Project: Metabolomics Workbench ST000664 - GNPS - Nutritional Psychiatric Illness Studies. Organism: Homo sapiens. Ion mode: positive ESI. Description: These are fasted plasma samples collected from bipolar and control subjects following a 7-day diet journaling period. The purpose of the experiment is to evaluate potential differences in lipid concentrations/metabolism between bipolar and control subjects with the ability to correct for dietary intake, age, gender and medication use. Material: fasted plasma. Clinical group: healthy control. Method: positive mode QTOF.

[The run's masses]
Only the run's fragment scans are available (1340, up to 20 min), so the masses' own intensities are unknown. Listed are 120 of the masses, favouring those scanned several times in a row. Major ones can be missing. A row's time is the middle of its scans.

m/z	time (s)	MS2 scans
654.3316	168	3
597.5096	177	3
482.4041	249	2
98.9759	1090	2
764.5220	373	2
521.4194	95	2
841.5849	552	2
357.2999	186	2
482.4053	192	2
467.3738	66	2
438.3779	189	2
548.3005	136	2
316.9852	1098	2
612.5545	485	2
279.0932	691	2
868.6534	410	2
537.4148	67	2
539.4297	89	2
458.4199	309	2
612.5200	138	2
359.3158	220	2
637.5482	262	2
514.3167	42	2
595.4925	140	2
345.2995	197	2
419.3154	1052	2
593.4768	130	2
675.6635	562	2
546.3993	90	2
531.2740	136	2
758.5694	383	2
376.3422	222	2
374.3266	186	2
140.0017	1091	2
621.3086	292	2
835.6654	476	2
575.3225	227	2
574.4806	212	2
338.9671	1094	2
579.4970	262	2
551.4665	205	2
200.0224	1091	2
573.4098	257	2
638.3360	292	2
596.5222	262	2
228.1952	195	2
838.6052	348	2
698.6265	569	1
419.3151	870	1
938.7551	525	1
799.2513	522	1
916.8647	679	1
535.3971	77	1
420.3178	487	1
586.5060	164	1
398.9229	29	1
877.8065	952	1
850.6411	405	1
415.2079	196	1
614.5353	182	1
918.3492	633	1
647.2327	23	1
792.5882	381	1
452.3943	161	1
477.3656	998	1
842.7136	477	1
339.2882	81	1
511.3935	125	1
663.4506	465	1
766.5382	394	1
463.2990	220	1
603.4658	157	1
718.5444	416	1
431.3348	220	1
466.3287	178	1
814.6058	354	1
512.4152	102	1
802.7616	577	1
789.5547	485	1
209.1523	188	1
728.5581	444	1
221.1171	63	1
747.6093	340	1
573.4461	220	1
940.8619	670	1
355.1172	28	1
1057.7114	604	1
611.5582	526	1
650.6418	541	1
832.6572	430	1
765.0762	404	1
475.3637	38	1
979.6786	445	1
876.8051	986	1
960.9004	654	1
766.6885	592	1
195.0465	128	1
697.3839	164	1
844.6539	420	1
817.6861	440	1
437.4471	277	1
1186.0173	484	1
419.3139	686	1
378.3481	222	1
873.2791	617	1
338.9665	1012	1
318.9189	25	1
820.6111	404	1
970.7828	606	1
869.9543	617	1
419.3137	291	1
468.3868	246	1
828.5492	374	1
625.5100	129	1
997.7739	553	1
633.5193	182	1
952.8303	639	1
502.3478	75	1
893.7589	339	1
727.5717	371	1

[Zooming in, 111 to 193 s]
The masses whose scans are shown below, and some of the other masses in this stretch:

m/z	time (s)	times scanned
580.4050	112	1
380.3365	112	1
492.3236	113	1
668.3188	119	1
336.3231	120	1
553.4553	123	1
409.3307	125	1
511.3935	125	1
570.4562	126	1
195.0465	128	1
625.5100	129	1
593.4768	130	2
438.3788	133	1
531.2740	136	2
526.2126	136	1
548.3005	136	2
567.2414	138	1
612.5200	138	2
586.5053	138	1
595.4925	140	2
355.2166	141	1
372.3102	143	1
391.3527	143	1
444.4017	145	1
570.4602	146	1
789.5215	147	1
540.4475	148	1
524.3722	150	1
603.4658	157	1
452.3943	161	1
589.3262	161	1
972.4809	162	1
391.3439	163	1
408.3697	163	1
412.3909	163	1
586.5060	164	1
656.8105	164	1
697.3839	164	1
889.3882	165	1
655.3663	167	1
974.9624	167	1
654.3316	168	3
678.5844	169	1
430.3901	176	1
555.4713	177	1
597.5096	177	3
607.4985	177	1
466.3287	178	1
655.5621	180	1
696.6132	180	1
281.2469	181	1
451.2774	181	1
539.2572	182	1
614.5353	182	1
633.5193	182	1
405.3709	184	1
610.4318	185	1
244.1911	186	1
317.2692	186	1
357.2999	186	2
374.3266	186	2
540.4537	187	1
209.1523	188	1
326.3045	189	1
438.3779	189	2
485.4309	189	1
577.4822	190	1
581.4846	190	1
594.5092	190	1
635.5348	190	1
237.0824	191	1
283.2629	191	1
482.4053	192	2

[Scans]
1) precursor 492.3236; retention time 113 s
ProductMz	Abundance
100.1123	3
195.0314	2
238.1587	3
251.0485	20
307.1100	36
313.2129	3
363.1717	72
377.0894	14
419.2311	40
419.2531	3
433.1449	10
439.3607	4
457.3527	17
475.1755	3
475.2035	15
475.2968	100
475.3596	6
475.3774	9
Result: Ion C28H47NO4P+, likely [M+NH4]+ of C28H43O4P; structure open. Estimated probability 0.91.
Peak assignments:
  475.2968 C28H44O4P+ (loss of NH3)
  363.1717 C20H28O4P+
  307.1100 C16H20O4P+
Possible structures for C28H43O4P [M+NH4]+ (probability):
  bis(2,4-ditert-butylphenyl) hydrogen phosphate, CC(C)(C)c1ccc(OP(=O)(O)Oc2ccc(C(C)(C)C)cc2C(C)(C)C)c(C(C)(C)C)c1 (41%)
  not listed (59%)

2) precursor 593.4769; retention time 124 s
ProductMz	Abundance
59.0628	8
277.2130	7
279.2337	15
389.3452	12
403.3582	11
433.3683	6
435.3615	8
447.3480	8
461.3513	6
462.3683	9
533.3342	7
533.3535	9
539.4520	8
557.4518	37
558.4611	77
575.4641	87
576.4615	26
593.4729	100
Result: Ion formula probably C36H65O6+. This scan alone may not settle the call. Estimated probability 0.86.
Peak assignments:
  593.4729 C36H65O6+ (precursor)
  575.4641 C36H63O5+ (loss of H2O)
  558.4611 C36H62O4+•
  447.3480 C28H47O4+
  433.3683 C28H49O3+
  403.3582 C27H47O2+
  279.2337 C18H31O2+

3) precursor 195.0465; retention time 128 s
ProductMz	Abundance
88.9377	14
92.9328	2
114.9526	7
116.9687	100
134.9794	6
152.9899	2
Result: Likely inorganic or metal-containing ion. Estimated probability 0.80.

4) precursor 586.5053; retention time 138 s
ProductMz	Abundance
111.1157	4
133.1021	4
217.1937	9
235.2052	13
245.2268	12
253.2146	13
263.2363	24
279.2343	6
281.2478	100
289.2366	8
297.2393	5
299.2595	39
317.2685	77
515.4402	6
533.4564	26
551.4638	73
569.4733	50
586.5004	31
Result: Ion C34H68NO6+, likely [M+NH4]+ of C34H64O6; structure open. Estimated probability 0.96.
Peak assignments:
  586.5004 C34H68NO6+ (precursor)
  551.4638 C34H63O5+ (loss of H2O + NH3)
  533.4564 C34H61O4+ (loss of 2 H2O + NH3)
  317.2685 C18H37O4+
  299.2595 C18H35O3+
  289.2366 C16H33O4+
  281.2478 C18H33O2+
  279.2343 C18H31O2+
  263.2363 C18H31O+
  253.2146 C16H29O2+
  245.2268 C18H29+
  235.2052 C16H27O+
  217.1937 C16H25+

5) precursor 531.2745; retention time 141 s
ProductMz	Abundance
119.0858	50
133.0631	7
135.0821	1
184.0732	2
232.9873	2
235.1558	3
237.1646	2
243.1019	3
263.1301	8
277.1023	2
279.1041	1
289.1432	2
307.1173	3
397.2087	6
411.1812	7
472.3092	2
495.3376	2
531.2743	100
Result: Ion formula probably C33H39O6+. This ion alone may not settle the call. Estimated probability 0.87.
Peak assignments:
  531.2743 C33H39O6+ (precursor)
  411.1812 C24H27O6+
  307.1173 C16H19O6+
  277.1023 C22H13+
  263.1301 C15H19O4+
  243.1019 C15H15O3+
  237.1646 C18H21+
  235.1558 C11H23O5+
  119.0858 C9H11+

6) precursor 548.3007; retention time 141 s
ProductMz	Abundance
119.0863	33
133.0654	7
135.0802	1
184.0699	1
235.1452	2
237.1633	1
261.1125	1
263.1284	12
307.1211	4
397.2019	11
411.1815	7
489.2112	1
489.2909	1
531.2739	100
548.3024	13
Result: Ion C33H42NO6+, likely [M+NH4]+ of C33H38O6; structure open. Estimated probability 0.90.
Peak assignments:
  548.3024 C33H42NO6+ (precursor)
  531.2739 C33H39O6+ (loss of NH3)
  411.1815 C24H27O6+
  397.2019 C24H29O5+
  263.1284 C15H19O4+
  133.0654 C9H9O+
  119.0863 C9H11+

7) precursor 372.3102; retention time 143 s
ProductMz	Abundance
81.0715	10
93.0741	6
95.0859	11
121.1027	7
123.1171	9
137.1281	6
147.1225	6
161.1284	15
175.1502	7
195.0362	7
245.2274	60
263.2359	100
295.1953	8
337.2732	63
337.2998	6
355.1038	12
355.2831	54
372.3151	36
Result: Ion formula C21H42NO4+; adduct and structure open. Estimated probability 1.00.
Peak assignments:
  372.3151 C21H42NO4+ (precursor)
  355.2831 C21H39O4+ (loss of NH3)
  337.2732 C21H37O3+ (loss of H2O + NH3)
  263.2359 C18H31O+
  245.2274 C18H29+
  123.1171 C9H15+
  95.0859 C7H11+

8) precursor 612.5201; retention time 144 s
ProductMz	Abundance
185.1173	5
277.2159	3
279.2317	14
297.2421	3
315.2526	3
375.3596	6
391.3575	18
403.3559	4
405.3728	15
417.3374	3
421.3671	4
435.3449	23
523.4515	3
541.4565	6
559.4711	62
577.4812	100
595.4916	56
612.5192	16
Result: Ion C36H70NO6+, likely [M+NH4]+ of C36H66O6; structure open. Estimated probability 0.86.
Peak assignments:
  612.5192 C36H70NO6+ (precursor)
  595.4916 C36H67O6+ (loss of NH3)
  577.4812 C36H65O5+ (loss of H2O + NH3)
  559.4711 C36H63O4+ (loss of 2 H2O + NH3)
  405.3728 C27H49O2+
  391.3575 C26H47O2+
  375.3596 C26H47O+
  279.2317 C18H31O2+
  185.1173 C10H17O3+

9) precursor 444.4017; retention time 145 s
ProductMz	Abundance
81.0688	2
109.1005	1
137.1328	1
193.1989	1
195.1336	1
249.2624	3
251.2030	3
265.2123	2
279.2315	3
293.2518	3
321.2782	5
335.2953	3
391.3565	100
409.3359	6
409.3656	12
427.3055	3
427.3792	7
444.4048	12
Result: Precursor loses H2O + NH3 to 409.3656. Ranked ion formulas (unconfirmed): C26H54NO4+ 0.38.

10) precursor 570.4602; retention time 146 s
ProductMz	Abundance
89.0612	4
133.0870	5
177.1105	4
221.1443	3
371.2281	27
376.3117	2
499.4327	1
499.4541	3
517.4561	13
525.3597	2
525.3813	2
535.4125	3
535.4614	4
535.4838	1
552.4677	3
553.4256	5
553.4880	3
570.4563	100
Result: Ion formula probably C29H64NO9+. This scan alone may not settle the call.

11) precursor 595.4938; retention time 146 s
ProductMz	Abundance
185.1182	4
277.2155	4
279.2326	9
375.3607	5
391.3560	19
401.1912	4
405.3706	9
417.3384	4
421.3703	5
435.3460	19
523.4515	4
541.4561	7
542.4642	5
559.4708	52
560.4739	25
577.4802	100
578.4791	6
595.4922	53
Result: Comes out with scan 8, and together they fit one molecule, C36H66O6, as [M+NH4]+ there and [M+H]+ here. That would make the ion C36H67O6+.
Peak assignments:
  595.4922 C36H67O6+ (precursor)
  577.4802 C36H65O5+ (loss of H2O)
  559.4708 C36H63O4+ (loss of 2 H2O)
  435.3460 C27H47O4+
  421.3703 C27H49O3+
  405.3706 C27H49O2+
  391.3560 C26H47O2+
  375.3607 C26H47O+
  279.2326 C18H31O2+

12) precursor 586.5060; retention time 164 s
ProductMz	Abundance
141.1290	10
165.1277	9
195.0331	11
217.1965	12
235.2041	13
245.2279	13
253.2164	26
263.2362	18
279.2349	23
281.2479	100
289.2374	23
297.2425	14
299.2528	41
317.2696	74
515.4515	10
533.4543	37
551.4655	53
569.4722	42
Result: Ion C34H68NO6+, likely [M+NH4]+ of C34H64O6; structure open. Estimated probability 0.95.
Peak assignments:
  551.4655 C34H63O5+ (loss of H2O + NH3)
  533.4543 C34H61O4+ (loss of 2 H2O + NH3)
  317.2696 C18H37O4+
  297.2425 C18H33O3+
  289.2374 C16H33O4+
  281.2479 C18H33O2+
  263.2362 C18H31O+
  253.2164 C16H29O2+
  245.2279 C18H29+
  235.2041 C16H27O+
  217.1965 C16H25+
  165.1277 C11H17O+

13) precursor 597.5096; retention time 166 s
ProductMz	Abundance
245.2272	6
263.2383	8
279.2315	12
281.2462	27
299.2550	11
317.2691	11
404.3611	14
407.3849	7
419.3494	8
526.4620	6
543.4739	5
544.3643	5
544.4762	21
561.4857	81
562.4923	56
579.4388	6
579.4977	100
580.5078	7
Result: Ion formula probably C36H69O6+. Estimated probability 0.64.
Peak assignments:
  579.4977 C36H67O5+ (loss of H2O)
  562.4923 C36H66O4+•
  561.4857 C36H65O4+ (loss of 2 H2O)
  543.4739 C36H63O3+ (loss of 3 H2O)
  317.2691 C18H37O4+
  281.2462 C18H33O2+
  279.2315 C18H31O2+
  263.2383 C18H31O+
  245.2272 C18H29+

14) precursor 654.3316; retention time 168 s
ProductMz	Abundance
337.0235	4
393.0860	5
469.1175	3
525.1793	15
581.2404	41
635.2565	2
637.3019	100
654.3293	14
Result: Tentatively CC(C)(C)c1ccc(OP2(=O)OCC3(CO2)COP(=O)(Oc2ccc(C(C)(C)C)cc2C(C)(C)C)OC3)c(C(C)(C)C)c1 (C33H50O8P2, [M+NH4]+). Estimated probability 0.63.
Peak assignments:
  654.3293 C33H54NO8P2+ (precursor)
  637.3019 C33H51O8P2+ (loss of NH3)
  581.2404 C29H43O8P2+ (loss of C4H11N)
  525.1793 C25H35O8P2+
  393.0860 C15H23O8P2+
  337.0235 C11H15O8P2+
Possible structures for C33H50O8P2 [M+NH4]+ (probability):
  CC(C)(C)c1ccc(OP2(=O)OCC3(CO2)COP(=O)(Oc2ccc(C(C)(C)C)cc2C(C)(C)C)OC3)c(C(C)(C)C)c1 (63%)
  not listed (37%)

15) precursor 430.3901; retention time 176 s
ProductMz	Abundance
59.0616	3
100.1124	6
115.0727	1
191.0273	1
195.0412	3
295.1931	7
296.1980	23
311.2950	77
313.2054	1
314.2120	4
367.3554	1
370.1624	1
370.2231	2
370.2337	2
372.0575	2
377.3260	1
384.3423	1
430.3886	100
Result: Low-mass fragments fit 100.1124 C6H14N+. Ranked ion formulas (unconfirmed): C25H52NO4+ 0.21.

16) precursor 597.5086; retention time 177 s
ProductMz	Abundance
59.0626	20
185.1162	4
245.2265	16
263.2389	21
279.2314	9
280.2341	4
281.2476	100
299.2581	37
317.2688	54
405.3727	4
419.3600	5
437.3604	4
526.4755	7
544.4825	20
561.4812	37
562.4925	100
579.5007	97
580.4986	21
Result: Ion formula probably C36H69O6+. Estimated probability 0.64.
Peak assignments:
  579.5007 C36H67O5+ (loss of H2O)
  562.4925 C36H66O4+•
  544.4825 C36H64O3+•
  437.3604 C27H49O4+
  317.2688 C18H37O4+
  299.2581 C18H35O3+
  281.2476 C18H33O2+
  279.2314 C18H31O2+
  263.2389 C18H31O+
  245.2265 C18H29+
  185.1162 C10H17O3+

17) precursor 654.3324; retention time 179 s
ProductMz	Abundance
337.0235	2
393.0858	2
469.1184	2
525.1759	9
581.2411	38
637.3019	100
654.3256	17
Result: Ion formula probably C33H54NO8P2+. Estimated probability 0.51.
Peak assignments:
  654.3256 C33H54NO8P2+ (precursor)
  637.3019 C33H51O8P2+ (loss of NH3)
  581.2411 C29H43O8P2+ (loss of C4H11N)
Possible structures for C33H50O8P2 [M+NH4]+ (probability):
  CC(C)(C)c1ccc(OP2(=O)OCC3(CO2)COP(=O)(Oc2ccc(C(C)(C)C)cc2C(C)(C)C)OC3)c(C(C)(C)C)c1 (38%)
  not listed (62%)

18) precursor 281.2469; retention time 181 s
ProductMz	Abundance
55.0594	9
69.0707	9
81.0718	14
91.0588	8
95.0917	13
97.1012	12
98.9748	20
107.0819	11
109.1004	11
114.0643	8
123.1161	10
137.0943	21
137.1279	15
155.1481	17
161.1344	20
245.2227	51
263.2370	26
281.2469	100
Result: Ion formula C18H33O2+; adduct and structure open.

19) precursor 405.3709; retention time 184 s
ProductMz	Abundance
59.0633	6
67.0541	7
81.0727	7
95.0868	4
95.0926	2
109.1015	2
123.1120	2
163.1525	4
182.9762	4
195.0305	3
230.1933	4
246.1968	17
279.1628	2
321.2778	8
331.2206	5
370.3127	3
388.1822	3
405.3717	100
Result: Low-mass fragments fit 109.1015 C8H13+, 95.0868 C7H11+, 67.0541 C5H7+. Ranked ion formulas (unconfirmed): C27H49O2+ 0.27.

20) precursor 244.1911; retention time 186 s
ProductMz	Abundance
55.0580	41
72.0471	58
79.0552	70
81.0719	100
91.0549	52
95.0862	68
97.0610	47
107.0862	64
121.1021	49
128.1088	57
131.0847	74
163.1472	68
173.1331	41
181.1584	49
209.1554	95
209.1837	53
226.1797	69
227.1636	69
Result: Precursor loses H2O + NH3 to 209.1554. Low-mass fragments fit 95.0862 C7H11+.

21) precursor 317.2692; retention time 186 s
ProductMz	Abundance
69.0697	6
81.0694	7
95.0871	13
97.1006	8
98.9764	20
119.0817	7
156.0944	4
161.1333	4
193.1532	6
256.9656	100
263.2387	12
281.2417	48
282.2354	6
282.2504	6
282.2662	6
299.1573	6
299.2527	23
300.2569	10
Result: Ion formula probably C18H37O4+. This scan alone may not settle the call. Some main peaks are unassigned, so the spectrum may be mixed.

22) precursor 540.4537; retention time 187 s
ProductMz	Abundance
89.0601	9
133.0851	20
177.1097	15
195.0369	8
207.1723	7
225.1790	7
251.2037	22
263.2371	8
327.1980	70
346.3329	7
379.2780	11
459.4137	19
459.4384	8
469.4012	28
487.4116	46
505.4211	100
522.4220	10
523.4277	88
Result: Precursor loses NH3 to 523.4277, H2O + NH3 to 505.4211. Low-mass fragments fit 89.0601 C4H9O2+.

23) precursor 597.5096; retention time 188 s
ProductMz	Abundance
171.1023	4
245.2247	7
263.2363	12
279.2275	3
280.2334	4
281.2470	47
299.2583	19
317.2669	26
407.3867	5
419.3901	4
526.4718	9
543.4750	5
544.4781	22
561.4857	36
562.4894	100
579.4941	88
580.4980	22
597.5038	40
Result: Ion formula probably C36H69O6+.

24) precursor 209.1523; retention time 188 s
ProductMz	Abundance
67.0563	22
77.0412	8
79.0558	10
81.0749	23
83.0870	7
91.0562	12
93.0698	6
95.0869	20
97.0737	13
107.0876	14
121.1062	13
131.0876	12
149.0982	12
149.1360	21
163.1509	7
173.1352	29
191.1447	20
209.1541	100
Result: Ion formula C13H21O2+; adduct and structure open. This scan alone may not settle the call. Some main peaks are unassigned, so the spectrum may be mixed.

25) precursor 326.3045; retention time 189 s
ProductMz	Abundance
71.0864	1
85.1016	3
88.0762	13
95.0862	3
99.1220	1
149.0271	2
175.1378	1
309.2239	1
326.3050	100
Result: Ion formula C20H40NO2+; adduct and structure open. Estimated probability 1.00.
Peak assignments:
  326.3050 C20H40NO2+ (precursor)
  95.0862 C7H11+
  88.0762 C4H10NO+
  85.1016 C6H13+
  71.0864 C5H11+
Possible structures for C20H39NO2 [M+H]+ (probability):
  1-morpholin-4-ylhexadecan-1-one, CCCCCCCCCCCCCCCC(=O)N1CCOCC1 (10%)
  not listed (90%)

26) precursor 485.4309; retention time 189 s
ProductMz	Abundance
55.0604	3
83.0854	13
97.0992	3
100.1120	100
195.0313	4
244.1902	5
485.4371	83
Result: Ranked ion formulas (unconfirmed): C28H57N2O4+ 0.67. If C28H57N2O4+: assigned product ions: 244.1902 C13H26NO3+, 100.1120 C6H14N+, 83.0854 C6H11+.

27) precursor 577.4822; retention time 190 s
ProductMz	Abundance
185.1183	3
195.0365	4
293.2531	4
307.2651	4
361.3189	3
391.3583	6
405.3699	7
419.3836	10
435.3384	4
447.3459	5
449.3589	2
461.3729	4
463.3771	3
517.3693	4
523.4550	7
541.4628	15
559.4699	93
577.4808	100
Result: Ion C36H65O5+, likely [M+H]+ of C36H64O5; structure open. Estimated probability 0.77.
Peak assignments:
  577.4808 C36H65O5+ (precursor)
  559.4699 C36H63O4+ (loss of H2O)
  541.4628 C36H61O3+ (loss of 2 H2O)
  523.4550 C36H59O2+ (loss of 3 H2O)
  447.3459 C28H47O4+
  391.3583 C26H47O2+
  307.2651 C20H35O2+

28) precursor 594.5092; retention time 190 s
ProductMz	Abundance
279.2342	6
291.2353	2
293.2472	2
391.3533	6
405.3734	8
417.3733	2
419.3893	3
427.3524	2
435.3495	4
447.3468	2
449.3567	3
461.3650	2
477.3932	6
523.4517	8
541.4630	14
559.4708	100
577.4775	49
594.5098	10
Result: Appears at about the same time as scan 27, and together they fit one molecule, C36H64O5, as [M+H]+ there and [M+NH4]+ here. So this ion is probably C36H68NO5+.
Peak assignments:
  594.5098 C36H68NO5+ (precursor)
  559.4708 C36H63O4+ (loss of H2O + NH3)
  541.4630 C36H61O3+ (loss of 2 H2O + NH3)
  523.4517 C36H59O2+
  477.3932 C30H53O4+
  405.3734 C27H49O2+
  279.2342 C18H31O2+

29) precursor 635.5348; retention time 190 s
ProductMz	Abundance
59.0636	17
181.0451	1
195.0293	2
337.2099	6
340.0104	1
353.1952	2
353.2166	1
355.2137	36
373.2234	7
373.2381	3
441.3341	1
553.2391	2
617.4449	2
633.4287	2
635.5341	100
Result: Ion formula probably C38H71N2O5+. This ion alone may not settle the call.

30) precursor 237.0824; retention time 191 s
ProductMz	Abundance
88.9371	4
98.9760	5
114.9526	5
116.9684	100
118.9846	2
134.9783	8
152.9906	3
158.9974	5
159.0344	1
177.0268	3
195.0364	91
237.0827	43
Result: Likely inorganic or metal-containing ion. Estimated probability 0.93.

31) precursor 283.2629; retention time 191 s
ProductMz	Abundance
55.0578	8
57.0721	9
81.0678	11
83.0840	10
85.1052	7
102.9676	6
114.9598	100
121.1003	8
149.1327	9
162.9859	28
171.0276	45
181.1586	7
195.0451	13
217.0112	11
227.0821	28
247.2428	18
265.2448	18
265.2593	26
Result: Ion formula C18H35O2+; adduct and structure open. Some main peaks are unassigned, so the spectrum may be mixed.

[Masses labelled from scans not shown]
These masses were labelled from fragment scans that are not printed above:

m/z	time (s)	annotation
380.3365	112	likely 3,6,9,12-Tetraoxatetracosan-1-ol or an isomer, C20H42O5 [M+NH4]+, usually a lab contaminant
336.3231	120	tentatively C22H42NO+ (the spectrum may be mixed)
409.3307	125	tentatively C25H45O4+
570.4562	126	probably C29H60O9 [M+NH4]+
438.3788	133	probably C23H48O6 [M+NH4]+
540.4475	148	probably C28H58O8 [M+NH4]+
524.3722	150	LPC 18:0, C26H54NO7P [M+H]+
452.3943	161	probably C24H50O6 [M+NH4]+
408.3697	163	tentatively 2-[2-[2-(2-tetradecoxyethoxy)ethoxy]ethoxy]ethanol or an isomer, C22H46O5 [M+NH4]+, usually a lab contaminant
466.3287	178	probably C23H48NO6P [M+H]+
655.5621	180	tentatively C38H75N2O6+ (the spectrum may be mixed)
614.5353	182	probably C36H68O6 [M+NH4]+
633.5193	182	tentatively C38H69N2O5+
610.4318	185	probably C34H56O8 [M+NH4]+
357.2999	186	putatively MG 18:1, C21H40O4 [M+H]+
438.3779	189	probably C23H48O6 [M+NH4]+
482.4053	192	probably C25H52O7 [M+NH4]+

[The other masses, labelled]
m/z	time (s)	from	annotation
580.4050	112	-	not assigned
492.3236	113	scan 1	probably C28H43O4P [M+NH4]+
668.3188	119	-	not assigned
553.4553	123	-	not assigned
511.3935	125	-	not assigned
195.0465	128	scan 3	probably an inorganic or metal-containing ion
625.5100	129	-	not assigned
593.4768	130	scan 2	tentatively C36H65O6+
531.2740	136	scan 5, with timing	probably [M+H]+ of the molecule that gives 548.3005 (C33H38O6)
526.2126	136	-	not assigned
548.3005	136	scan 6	probably C33H38O6 [M+NH4]+
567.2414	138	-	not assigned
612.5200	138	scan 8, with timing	probably [M+NH4]+ of the molecule that gives 595.4925 (C36H66O6)
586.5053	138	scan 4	probably C34H64O6 [M+NH4]+
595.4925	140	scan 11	probably C36H66O6 [M+H]+
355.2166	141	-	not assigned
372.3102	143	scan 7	C21H42NO4+
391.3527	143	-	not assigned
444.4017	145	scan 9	not assigned
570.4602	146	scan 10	tentatively C29H64NO9+
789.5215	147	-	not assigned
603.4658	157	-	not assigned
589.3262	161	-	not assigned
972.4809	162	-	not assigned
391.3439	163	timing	probably [M+H]+ of the molecule that gives 408.3697 (C22H46O5), usually a lab contaminant
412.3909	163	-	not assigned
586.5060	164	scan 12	probably C34H64O6 [M+NH4]+
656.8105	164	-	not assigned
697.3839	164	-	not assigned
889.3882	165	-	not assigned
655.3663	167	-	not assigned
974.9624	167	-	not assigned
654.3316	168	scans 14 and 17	tentatively CC(C)(C)c1ccc(OP2(=O)OCC3(CO2)COP(=O)(Oc2ccc(C(C)(C)C)cc2C(C)(C)C)OC3)c(C(C)(C)C)c1, C33H50O8P2 [M+NH4]+, usually a lab contaminant
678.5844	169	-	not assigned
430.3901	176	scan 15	not assigned
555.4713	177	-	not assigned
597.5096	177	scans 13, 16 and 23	tentatively C36H69O6+
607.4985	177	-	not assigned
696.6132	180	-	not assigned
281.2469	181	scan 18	probably C18H33O2+
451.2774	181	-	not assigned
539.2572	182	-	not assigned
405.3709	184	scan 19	not assigned
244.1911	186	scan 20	not assigned
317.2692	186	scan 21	tentatively C18H37O4+ (the spectrum may be mixed)
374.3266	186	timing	probably [M+NH4]+ of the molecule that gives 357.2999 (putatively MG 18:1)
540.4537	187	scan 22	not assigned
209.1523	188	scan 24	probably C13H21O2+ (the spectrum may be mixed)
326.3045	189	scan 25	C20H40NO2+
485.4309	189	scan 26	not assigned
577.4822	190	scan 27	probably C36H64O5 [M+H]+
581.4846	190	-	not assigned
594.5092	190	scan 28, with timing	probably [M+NH4]+ of the molecule that gives 577.4822 (C36H64O5)
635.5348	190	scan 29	tentatively C38H71N2O5+
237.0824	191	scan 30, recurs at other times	probably an inorganic or metal-containing ion (perhaps background, or a peak's tail)
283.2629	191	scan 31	probably C18H35O2+ (the spectrum may be mixed)

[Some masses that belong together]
- At 136 s, 2 masses probably come from one molecule, C33H38O6: 548.3005 [M+NH4]+ and 531.2740 [M+H]+.
- At 140 s, 2 masses probably come from one molecule, C36H66O6: 595.4925 [M+H]+ and 612.5200 [M+NH4]+.
- At 163 s, 2 masses probably come from one molecule, tentatively 2-[2-[2-(2-tetradecoxyethoxy)ethoxy]ethoxy]ethanol or an isomer (C22H46O5), usually a lab contaminant: 408.3697 [M+NH4]+ and 391.3439 [M+H]+.
- At 186 s, 2 masses probably come from one molecule, putatively MG 18:1 (C21H40O4): 357.2999 [M+H]+ and 374.3266 [M+NH4]+.
- At 190 s, 2 masses probably come from one molecule, C36H64O5: 577.4822 [M+H]+ and 594.5092 [M+NH4]+.